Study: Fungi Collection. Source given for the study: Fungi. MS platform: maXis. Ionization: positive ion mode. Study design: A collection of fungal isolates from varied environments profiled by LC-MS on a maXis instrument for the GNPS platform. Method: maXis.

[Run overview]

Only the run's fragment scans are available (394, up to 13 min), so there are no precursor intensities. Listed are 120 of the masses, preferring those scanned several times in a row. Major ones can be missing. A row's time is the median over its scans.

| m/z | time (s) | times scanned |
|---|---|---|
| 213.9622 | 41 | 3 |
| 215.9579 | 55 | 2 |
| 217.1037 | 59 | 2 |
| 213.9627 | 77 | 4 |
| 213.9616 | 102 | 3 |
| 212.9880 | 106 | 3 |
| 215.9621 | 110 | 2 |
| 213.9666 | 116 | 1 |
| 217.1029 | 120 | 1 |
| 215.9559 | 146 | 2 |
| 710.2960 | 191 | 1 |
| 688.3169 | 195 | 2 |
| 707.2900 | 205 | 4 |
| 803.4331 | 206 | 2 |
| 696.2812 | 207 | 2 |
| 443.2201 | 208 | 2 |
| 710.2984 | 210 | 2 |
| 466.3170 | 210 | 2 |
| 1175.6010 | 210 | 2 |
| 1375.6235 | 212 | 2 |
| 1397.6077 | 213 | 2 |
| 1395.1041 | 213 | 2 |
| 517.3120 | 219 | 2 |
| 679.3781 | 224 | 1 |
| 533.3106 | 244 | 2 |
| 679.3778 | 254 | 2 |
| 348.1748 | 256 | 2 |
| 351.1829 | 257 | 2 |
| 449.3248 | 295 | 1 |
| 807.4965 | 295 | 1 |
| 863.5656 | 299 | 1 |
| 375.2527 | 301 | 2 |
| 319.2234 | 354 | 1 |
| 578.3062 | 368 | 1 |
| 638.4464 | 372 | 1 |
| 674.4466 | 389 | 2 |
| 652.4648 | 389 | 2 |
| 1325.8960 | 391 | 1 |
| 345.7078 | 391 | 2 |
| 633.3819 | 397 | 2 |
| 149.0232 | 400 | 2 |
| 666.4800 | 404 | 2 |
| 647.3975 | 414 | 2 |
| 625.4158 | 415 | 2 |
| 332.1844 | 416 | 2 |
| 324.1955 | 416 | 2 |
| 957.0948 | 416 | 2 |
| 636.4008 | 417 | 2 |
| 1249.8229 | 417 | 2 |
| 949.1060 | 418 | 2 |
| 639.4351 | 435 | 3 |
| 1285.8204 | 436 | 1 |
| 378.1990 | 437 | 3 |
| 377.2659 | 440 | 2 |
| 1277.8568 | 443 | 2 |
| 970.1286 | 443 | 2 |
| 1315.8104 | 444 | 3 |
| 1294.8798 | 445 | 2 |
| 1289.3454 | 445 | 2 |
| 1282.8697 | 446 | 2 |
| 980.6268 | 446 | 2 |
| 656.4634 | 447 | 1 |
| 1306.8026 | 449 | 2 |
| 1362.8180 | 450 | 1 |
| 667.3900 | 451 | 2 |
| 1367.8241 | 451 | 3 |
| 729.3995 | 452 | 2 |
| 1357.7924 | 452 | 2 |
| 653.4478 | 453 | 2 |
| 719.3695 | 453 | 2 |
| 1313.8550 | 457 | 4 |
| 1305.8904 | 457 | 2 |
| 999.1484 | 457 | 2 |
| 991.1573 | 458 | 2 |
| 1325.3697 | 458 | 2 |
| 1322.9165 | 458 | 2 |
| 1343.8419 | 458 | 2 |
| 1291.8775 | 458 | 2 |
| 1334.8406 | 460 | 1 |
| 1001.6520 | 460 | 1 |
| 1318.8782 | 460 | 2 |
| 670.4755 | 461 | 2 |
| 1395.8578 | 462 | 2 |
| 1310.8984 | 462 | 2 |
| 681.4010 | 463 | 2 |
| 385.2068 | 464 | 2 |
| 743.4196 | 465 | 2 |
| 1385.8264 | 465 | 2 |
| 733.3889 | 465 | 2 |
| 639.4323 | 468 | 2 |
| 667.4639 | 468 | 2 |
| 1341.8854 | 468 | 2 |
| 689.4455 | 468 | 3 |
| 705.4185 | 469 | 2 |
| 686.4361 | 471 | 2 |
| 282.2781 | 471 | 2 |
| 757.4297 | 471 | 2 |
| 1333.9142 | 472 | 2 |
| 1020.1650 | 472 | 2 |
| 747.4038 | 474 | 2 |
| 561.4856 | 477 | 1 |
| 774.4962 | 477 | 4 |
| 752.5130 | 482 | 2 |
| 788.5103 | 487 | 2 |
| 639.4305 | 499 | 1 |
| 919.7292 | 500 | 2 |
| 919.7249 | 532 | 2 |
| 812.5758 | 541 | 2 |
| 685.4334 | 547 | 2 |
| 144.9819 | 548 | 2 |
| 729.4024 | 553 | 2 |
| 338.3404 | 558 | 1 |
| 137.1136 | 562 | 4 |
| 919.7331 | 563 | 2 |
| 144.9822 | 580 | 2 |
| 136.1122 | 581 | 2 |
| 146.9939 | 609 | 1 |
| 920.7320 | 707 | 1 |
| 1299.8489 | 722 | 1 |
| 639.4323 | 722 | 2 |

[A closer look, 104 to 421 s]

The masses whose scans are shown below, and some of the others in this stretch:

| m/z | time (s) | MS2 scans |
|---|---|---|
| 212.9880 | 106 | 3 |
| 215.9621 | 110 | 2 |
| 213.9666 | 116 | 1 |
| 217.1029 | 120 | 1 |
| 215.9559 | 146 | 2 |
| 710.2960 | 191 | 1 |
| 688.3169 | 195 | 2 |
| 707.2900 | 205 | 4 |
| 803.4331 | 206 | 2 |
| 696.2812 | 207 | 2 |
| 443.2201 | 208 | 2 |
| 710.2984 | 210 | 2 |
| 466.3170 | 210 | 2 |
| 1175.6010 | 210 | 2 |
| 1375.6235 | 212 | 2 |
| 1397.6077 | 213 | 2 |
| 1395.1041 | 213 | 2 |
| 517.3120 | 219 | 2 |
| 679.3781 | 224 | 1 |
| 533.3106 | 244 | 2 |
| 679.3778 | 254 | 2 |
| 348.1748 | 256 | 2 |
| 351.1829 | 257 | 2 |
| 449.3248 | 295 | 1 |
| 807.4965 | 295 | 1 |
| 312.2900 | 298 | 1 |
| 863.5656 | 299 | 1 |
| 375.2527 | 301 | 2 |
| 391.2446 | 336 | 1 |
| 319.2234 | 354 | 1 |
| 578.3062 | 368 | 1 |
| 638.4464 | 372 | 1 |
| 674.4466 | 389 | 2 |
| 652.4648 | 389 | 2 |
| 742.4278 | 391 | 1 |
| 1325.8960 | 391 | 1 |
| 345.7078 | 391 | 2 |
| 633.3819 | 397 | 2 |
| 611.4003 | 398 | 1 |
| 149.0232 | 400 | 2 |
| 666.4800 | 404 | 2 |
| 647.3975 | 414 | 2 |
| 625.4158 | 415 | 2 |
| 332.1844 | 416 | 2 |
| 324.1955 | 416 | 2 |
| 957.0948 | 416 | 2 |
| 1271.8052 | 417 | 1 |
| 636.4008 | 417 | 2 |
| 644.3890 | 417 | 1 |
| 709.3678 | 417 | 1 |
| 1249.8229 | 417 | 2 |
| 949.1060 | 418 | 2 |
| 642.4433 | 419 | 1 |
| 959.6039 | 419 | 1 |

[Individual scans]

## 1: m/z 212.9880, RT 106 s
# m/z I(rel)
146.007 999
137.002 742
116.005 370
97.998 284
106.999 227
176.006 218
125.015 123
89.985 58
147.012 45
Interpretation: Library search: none. Candidate ion formulas, none certain: C8H6ClN2OS+, score 0.67. If right, neutral C8H5ClN2OS, [M+H]+.

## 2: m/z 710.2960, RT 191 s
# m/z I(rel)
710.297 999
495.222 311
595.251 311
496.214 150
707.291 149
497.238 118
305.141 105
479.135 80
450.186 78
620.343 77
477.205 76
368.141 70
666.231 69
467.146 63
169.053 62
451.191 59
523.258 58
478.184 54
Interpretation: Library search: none. Candidate ion formulas, none certain: C41H44NO10+, score 0.21.

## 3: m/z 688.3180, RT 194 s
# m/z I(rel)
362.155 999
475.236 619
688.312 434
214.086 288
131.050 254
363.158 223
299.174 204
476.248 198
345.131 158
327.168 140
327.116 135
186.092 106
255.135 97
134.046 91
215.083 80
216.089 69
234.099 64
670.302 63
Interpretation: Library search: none. Candidate ion formulas, none certain: C32H50NO15+, score 0.20.

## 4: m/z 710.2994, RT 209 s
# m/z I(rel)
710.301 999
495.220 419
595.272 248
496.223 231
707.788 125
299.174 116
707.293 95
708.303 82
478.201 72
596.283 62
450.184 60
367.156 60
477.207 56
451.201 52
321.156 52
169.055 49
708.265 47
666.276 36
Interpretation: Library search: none. Candidate ion formulas, none certain: C34H48NO15+, score 0.11.

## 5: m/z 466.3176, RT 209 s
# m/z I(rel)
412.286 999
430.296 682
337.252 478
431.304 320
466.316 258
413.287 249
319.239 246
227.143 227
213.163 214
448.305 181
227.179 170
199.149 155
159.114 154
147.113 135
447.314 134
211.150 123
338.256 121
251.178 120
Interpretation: Formula C26H43NO6, ion [M+H]+. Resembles glycocholic acid (CC(CCC(=O)NCC(=O)O)C1CCC2C3C(O)CC4CC(O)CCC4(C)C3CC(O)C12C) but not peak for peak; possibly an isomer. Compound class: Lipids and lipid-like molecules > Steroids and steroid derivatives.
Assigned peaks:
466.316 C26H44NO6+ precursor
448.305 C26H42NO5+ loss of H2O
430.296 C26H40NO4+ loss of 2 H2O
412.286 C26H38NO3+ loss of 3 H2O
337.252 C24H33O+
319.239 C24H31+
227.179 C17H23+
227.143 C16H19O+
213.163 C16H21+
199.149 C15H19+

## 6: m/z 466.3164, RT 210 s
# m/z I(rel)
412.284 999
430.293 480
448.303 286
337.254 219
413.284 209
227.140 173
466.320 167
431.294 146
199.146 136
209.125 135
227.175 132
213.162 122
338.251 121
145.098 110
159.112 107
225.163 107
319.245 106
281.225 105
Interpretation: C26H43NO6, [M+H]+: glycocholic acid or an isomer (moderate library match). CC(CCC(=O)NCC(=O)O)C1CCC2C3C(O)CC4CC(O)CCC4(C)C3CC(O)C12C. Belongs to Lipids and lipid-like molecules / Steroids and steroid derivatives.
Assigned peaks:
466.320 C26H44NO6+ precursor
448.303 C26H42NO5+ loss of H2O
430.293 C26H40NO4+ loss of 2 H2O
412.284 C26H38NO3+ loss of 3 H2O
337.254 C24H33O+
225.163 C17H21+
213.162 C16H21+

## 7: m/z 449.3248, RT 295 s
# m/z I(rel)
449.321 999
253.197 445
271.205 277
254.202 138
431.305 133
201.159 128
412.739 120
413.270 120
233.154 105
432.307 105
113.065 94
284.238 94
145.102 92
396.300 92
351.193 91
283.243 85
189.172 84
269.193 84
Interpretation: Ion formula probably C27H45O5+.

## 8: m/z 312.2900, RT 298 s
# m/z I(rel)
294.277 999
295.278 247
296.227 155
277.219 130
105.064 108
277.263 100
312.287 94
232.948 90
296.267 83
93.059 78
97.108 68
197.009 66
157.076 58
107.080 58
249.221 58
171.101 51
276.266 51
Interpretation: Ion formula probably C19H38NO2+. (p = 0.86).
Assigned peaks:
312.287 C19H38NO2+ precursor
294.277 C19H36NO+ loss of H2O
276.266 C19H34N+ loss of 2 H2O
249.221 C17H29O+

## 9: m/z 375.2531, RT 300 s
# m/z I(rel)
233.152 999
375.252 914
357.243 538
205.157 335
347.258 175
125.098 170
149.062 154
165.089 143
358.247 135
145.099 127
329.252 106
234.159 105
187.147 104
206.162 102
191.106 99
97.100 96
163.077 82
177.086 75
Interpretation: Ion formula probably C23H35O4+. (p = 0.81).
Assigned peaks:
375.252 C23H35O4+ precursor
357.243 C23H33O3+ loss of H2O
347.258 C22H35O3+ loss of CO
233.152 C15H21O2+
205.157 C14H21O+
191.106 C12H15O2+
187.147 C14H19+
165.089 C10H13O2+
163.077 C10H11O2+
97.100 C7H13+

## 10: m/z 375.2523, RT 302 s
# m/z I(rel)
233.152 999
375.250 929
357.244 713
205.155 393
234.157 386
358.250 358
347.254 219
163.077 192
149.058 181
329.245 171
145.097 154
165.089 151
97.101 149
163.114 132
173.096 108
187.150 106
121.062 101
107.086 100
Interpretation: C23H35O4+; most likely C23H34O4 as [M+H]+. No structure assigned. (p = 0.76).
Assigned peaks:
375.250 C23H35O4+ precursor
357.244 C23H33O3+ loss of H2O
329.245 C22H33O2+ loss of CH2O2
233.152 C15H21O2+
173.096 C12H13O+
149.058 C9H9O2+
107.086 C8H11+
97.101 C7H13+

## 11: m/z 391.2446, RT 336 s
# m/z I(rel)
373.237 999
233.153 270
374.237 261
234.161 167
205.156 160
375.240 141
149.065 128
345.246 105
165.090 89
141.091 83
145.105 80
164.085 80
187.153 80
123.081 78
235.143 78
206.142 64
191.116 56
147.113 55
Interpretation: C21H36NaO5+; most likely C21H36O5 as [M+Na]+. No structure assigned. (p = 0.76).
Ranked candidates for C21H36O5 [M+Na]+:
Carboprost, CCCCCC(C)(O)C=CC1C(O)CC(O)C1CC=CCCCC(=O)O: 39%
none of these: 61%
Assigned peaks:
373.237 C21H34NaO4+ loss of H2O
205.156 C12H22NaO+
165.090 C10H13O2+
141.091 C8H13O2+
123.081 C8H11O+

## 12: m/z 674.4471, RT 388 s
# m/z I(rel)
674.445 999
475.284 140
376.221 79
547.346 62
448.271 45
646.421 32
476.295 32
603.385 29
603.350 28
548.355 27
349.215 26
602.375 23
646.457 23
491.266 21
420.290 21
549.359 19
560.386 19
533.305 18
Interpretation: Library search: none. No formula scored well. Losses from the precursor: CO to 646.457, C2H4 to 646.421.

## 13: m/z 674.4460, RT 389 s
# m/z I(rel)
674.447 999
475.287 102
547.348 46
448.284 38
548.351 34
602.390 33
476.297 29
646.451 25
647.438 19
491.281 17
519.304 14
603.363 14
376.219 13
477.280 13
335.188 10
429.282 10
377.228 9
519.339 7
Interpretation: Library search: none. No formula scored well. Losses from the precursor: HCN to 647.438, CO to 646.451.

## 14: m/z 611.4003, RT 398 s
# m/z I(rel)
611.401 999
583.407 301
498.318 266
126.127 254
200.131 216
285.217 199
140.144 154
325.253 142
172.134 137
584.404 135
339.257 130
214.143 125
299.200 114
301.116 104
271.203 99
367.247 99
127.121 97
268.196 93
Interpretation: Ion formula probably C31H55N4O8+. (p = 0.50).
Assigned peaks:
611.401 C31H55N4O8+ precursor
583.407 C30H55N4O7+ loss of CO
339.257 C14H35N4O5+
325.253 C23H33O+
299.200 C20H27O2+
285.217 C15H29N2O3+
214.143 C11H20NO3+
172.134 C9H18NO2+
140.144 C9H18N+
127.121 C7H15N2+
126.127 C8H16N+

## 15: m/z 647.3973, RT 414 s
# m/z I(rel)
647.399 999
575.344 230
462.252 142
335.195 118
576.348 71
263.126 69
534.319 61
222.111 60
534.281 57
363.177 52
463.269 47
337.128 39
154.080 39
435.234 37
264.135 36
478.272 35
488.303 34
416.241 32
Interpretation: Ion formula probably C32H56N4NaO8+. (p = 0.58).
Assigned peaks:
647.399 C32H56N4NaO8+ precursor
534.281 C25H41N3NaO8+

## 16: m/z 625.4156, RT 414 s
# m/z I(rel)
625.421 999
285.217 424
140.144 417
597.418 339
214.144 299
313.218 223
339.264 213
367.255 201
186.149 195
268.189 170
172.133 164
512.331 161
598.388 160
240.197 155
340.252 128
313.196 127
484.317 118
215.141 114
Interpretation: C32H57N4O8+; most likely C32H56N4O8 as [M+H]+. No structure assigned. (p = 0.92). Likely class: Peptidomimetics.
Ranked candidates for C32H56N4O8 [M+H]+:
Sporidesmolide-III, CC(C)CC1NC(=O)C(C(C)C)NC(=O)C(C(C)C)OC(=O)C(CC(C)C)NC(=O)C(C(C)C)NC(=O)C(C(C)C)OC1=O: 40%
CC(C)CC1NC(=O)C(C(C)C)NC(=O)C(O)C(C)CC(=O)C(CC(C)C)NC(=O)C(C(C)C)NC(=O)C(O)C(C)CC1=O: 3%
none of these: 57%
Assigned peaks:
625.421 C32H57N4O8+ precursor
597.418 C31H57N4O7+ loss of CO
367.255 C15H35N4O6+
313.218 C21H29O2+
285.217 C15H29N2O3+
240.197 C14H26NO2+
214.144 C11H20NO3+
186.149 C10H20NO2+
172.133 C9H18NO2+
140.144 C9H18N+

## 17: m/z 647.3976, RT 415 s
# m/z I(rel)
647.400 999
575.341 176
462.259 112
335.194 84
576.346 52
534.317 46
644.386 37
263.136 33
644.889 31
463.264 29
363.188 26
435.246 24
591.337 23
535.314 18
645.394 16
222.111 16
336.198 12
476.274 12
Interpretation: Appears at about the same time as scan 16, and the two masses fit one molecule, C32H56N4O8, as [M+H]+ there and [M+Na]+ here. That would make the ion C32H56N4NaO8+.
Ranked candidates for C32H56N4O8 [M+Na]+:
Sporidesmolide-III, CC(C)CC1NC(=O)C(C(C)C)NC(=O)C(C(C)C)OC(=O)C(CC(C)C)NC(=O)C(C(C)C)NC(=O)C(C(C)C)OC1=O: 43%
CCC(C)C1NC(=O)C(C(C)C)OC(=O)C(C(C)C)NC(=O)C(CC(C)C)NC(=O)C(C(C)C)OC(=O)C(C(C)C)NC1=O (in silico): 3%
none of these: 54%
Assigned peaks:
591.337 C28H48N4NaO8+ loss of C4H8

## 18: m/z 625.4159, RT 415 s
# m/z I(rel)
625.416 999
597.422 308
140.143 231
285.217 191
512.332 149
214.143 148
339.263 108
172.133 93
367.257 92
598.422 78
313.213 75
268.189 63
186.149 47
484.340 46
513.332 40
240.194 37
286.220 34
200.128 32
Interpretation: C32H57N4O8+; most likely C32H56N4O8 as [M+H]+. No structure assigned. (p = 0.96). Likely class: Peptidomimetics.
Ranked candidates for C32H56N4O8 [M+H]+:
Sporidesmolide-III, CC(C)CC1NC(=O)C(C(C)C)NC(=O)C(C(C)C)OC(=O)C(CC(C)C)NC(=O)C(C(C)C)NC(=O)C(C(C)C)OC1=O: 40%
CC(C)CC1NC(=O)C(C(C)C)NC(=O)C(O)C(C)CC(=O)C(CC(C)C)NC(=O)C(C(C)C)NC(=O)C(O)C(C)CC1=O: 3%
none of these: 57%
Assigned peaks:
625.416 C32H57N4O8+ precursor
597.422 C31H57N4O7+ loss of CO
285.217 C15H29N2O3+
214.143 C11H20NO3+
200.128 C10H18NO3+
186.149 C10H20NO2+
172.133 C9H18NO2+
140.143 C9H18N+

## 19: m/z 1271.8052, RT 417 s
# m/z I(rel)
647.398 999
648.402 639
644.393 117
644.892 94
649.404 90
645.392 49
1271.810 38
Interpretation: Elutes with scan 16, and the two masses fit one molecule, C32H56N4O8, as [M+H]+ there and [2M+Na]+ here. That would make the ion C64H112N8NaO16+.

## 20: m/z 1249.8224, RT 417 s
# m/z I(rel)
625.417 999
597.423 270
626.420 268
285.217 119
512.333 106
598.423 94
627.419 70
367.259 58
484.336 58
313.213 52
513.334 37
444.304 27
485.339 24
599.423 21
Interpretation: Appears at about the same time as scan 16, and together they fit one molecule, C32H56N4O8, as [M+H]+ there and [2M+H]+ here. The ion is then C64H113N8O16+.

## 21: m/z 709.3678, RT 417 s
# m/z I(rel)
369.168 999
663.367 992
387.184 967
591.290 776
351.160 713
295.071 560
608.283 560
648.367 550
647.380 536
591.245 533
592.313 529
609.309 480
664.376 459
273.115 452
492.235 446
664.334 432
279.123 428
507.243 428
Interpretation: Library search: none. No formula scored well. Losses from the precursor: CH2O2 to 663.367.

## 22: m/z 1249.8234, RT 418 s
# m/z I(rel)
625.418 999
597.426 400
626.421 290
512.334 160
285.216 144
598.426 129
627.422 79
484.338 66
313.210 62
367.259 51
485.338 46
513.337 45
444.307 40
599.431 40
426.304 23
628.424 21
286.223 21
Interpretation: Comes out with scan 16, and the two masses fit one molecule, C32H56N4O8, as [M+H]+ there and [2M+H]+ here. So this ion is probably C64H113N8O16+.

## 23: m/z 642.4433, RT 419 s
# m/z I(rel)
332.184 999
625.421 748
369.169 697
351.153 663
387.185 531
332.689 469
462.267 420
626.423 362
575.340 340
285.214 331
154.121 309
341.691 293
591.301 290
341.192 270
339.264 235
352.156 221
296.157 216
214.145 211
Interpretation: Appears at about the same time as scan 16, and together they fit one molecule, C32H56N4O8, as [M+H]+ there and [M+NH4]+ here. That would make the ion C32H60N5O8+.
Assigned peaks:
625.421 C32H57N4O8+ loss of NH3
387.185 C16H27N4O7+
369.169 C17H25N2O7+
285.214 C15H29N2O3+
214.145 C11H20NO3+

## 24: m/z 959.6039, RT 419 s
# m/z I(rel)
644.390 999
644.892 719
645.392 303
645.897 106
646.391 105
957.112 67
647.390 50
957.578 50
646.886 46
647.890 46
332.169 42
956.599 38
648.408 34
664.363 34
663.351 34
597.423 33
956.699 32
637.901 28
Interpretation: Ion formula probably C46H93N2O14P2+. This ion alone may not settle the call.

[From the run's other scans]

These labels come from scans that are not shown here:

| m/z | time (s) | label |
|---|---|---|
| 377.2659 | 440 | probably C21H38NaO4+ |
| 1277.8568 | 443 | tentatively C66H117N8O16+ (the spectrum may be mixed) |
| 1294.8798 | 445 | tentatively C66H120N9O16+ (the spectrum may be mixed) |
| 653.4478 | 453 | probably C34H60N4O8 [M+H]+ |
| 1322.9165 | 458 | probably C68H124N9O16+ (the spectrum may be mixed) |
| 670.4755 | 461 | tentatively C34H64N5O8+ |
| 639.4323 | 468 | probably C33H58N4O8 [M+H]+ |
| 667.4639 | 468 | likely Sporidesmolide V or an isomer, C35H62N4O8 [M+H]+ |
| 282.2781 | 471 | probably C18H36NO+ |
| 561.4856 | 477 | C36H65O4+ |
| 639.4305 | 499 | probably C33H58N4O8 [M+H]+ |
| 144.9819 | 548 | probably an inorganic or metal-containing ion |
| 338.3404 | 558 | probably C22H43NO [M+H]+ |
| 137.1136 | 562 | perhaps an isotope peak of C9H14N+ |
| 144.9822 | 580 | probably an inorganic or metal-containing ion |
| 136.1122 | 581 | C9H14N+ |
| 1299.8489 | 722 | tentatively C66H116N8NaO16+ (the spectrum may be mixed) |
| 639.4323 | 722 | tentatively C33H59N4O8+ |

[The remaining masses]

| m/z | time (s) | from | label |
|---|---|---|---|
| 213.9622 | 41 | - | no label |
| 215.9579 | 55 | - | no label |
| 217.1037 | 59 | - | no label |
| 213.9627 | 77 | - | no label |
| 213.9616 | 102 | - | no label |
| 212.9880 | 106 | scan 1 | no label |
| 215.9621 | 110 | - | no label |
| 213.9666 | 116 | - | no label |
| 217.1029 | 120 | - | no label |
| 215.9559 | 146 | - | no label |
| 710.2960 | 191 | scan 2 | no label |
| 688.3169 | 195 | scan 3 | no label |
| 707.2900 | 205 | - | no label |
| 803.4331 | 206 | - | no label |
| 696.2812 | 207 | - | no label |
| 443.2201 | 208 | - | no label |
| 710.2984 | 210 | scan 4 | no label |
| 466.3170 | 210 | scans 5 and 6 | tentatively glycocholic acid or an isomer, C26H43NO6 [M+H]+ |
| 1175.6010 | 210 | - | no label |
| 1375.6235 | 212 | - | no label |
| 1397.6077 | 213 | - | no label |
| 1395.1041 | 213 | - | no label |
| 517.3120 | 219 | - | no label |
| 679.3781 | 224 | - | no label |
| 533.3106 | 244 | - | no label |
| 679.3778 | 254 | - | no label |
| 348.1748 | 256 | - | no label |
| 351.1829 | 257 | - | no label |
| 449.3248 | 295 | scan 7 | tentatively C27H45O5+ |
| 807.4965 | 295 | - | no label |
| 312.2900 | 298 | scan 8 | tentatively C19H38NO2+ |
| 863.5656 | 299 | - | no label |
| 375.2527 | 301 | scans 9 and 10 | probably C23H34O4 [M+H]+ |
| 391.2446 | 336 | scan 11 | probably C21H36O5 [M+Na]+ |
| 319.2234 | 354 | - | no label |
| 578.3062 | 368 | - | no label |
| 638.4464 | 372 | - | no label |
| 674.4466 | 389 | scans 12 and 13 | no label |
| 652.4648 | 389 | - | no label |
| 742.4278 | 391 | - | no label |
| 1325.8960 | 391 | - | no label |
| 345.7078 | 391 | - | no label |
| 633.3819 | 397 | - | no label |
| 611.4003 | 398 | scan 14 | tentatively C31H55N4O8+ |
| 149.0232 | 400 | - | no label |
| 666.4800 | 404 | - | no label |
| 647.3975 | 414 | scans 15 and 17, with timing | probably [M+Na]+ of the molecule that gives 625.4158 (C32H56N4O8) |
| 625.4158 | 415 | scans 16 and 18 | probably C32H56N4O8 [M+H]+ |
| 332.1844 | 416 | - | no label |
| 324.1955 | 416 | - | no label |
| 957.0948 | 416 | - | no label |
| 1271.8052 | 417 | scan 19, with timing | probably [2M+Na]+ of the molecule that gives 625.4158 (C32H56N4O8) |
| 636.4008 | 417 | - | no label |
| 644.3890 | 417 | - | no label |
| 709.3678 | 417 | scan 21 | no label |
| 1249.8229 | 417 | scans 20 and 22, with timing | probably [2M+H]+ of the molecule that gives 625.4158 (C32H56N4O8) |
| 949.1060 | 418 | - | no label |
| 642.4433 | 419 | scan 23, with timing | probably [M+NH4]+ of the molecule that gives 625.4158 (C32H56N4O8) |
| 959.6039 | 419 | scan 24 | tentatively C46H93N2O14P2+ |
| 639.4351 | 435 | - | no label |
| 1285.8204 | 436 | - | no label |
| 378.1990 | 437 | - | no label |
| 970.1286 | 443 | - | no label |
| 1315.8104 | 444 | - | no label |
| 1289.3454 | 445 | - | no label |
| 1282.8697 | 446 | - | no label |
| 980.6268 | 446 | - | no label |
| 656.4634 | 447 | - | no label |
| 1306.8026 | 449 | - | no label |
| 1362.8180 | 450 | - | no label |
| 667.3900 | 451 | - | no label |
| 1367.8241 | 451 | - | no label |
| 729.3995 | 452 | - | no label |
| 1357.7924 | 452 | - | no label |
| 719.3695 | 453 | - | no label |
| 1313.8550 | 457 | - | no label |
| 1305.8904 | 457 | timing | probably [2M+H]+ of the molecule that gives 653.4478 (C34H60N4O8) |
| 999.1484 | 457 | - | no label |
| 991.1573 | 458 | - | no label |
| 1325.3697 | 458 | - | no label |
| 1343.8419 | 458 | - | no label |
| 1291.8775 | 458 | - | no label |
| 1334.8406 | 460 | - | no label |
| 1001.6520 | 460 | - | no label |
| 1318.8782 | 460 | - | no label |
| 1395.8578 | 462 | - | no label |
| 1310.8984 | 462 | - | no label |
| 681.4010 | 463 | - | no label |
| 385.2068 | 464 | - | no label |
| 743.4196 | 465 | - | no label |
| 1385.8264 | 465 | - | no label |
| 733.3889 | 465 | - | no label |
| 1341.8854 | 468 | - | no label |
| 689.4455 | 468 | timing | probably [M+Na]+ of the molecule that gives 667.4639 (likely Sporidesmolide V or an isomer) |
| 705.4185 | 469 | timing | probably [M+K]+ of the molecule that gives 667.4639 (likely Sporidesmolide V or an isomer) |
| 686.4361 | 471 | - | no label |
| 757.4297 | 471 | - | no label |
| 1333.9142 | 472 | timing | probably [2M+H]+ of the molecule that gives 667.4639 (likely Sporidesmolide V or an isomer) |
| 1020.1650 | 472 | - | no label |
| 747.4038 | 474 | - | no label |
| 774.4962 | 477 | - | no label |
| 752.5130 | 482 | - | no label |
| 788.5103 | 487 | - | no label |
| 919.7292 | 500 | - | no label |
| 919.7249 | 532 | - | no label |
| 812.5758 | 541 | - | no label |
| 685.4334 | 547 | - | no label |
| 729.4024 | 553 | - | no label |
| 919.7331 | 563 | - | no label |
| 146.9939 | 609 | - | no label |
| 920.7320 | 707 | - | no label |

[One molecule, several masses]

- At 415 s, 5 masses probably come from one molecule, C32H56N4O8: 625.4158 [M+H]+, 647.3975 [M+Na]+, 642.4433 [M+NH4]+, 1249.8229 [2M+H]+ and 1271.8052 [2M+Na]+.
- At 453 s, 2 masses probably come from one molecule, C34H60N4O8: 653.4478 [M+H]+ and 1305.8904 [2M+H]+.
- At 468 s, 4 masses probably come from one molecule, likely Sporidesmolide V or an isomer (C35H62N4O8): 667.4639 [M+H]+, 689.4455 [M+Na]+, 705.4185 [M+K]+ and 1333.9142 [2M+H]+.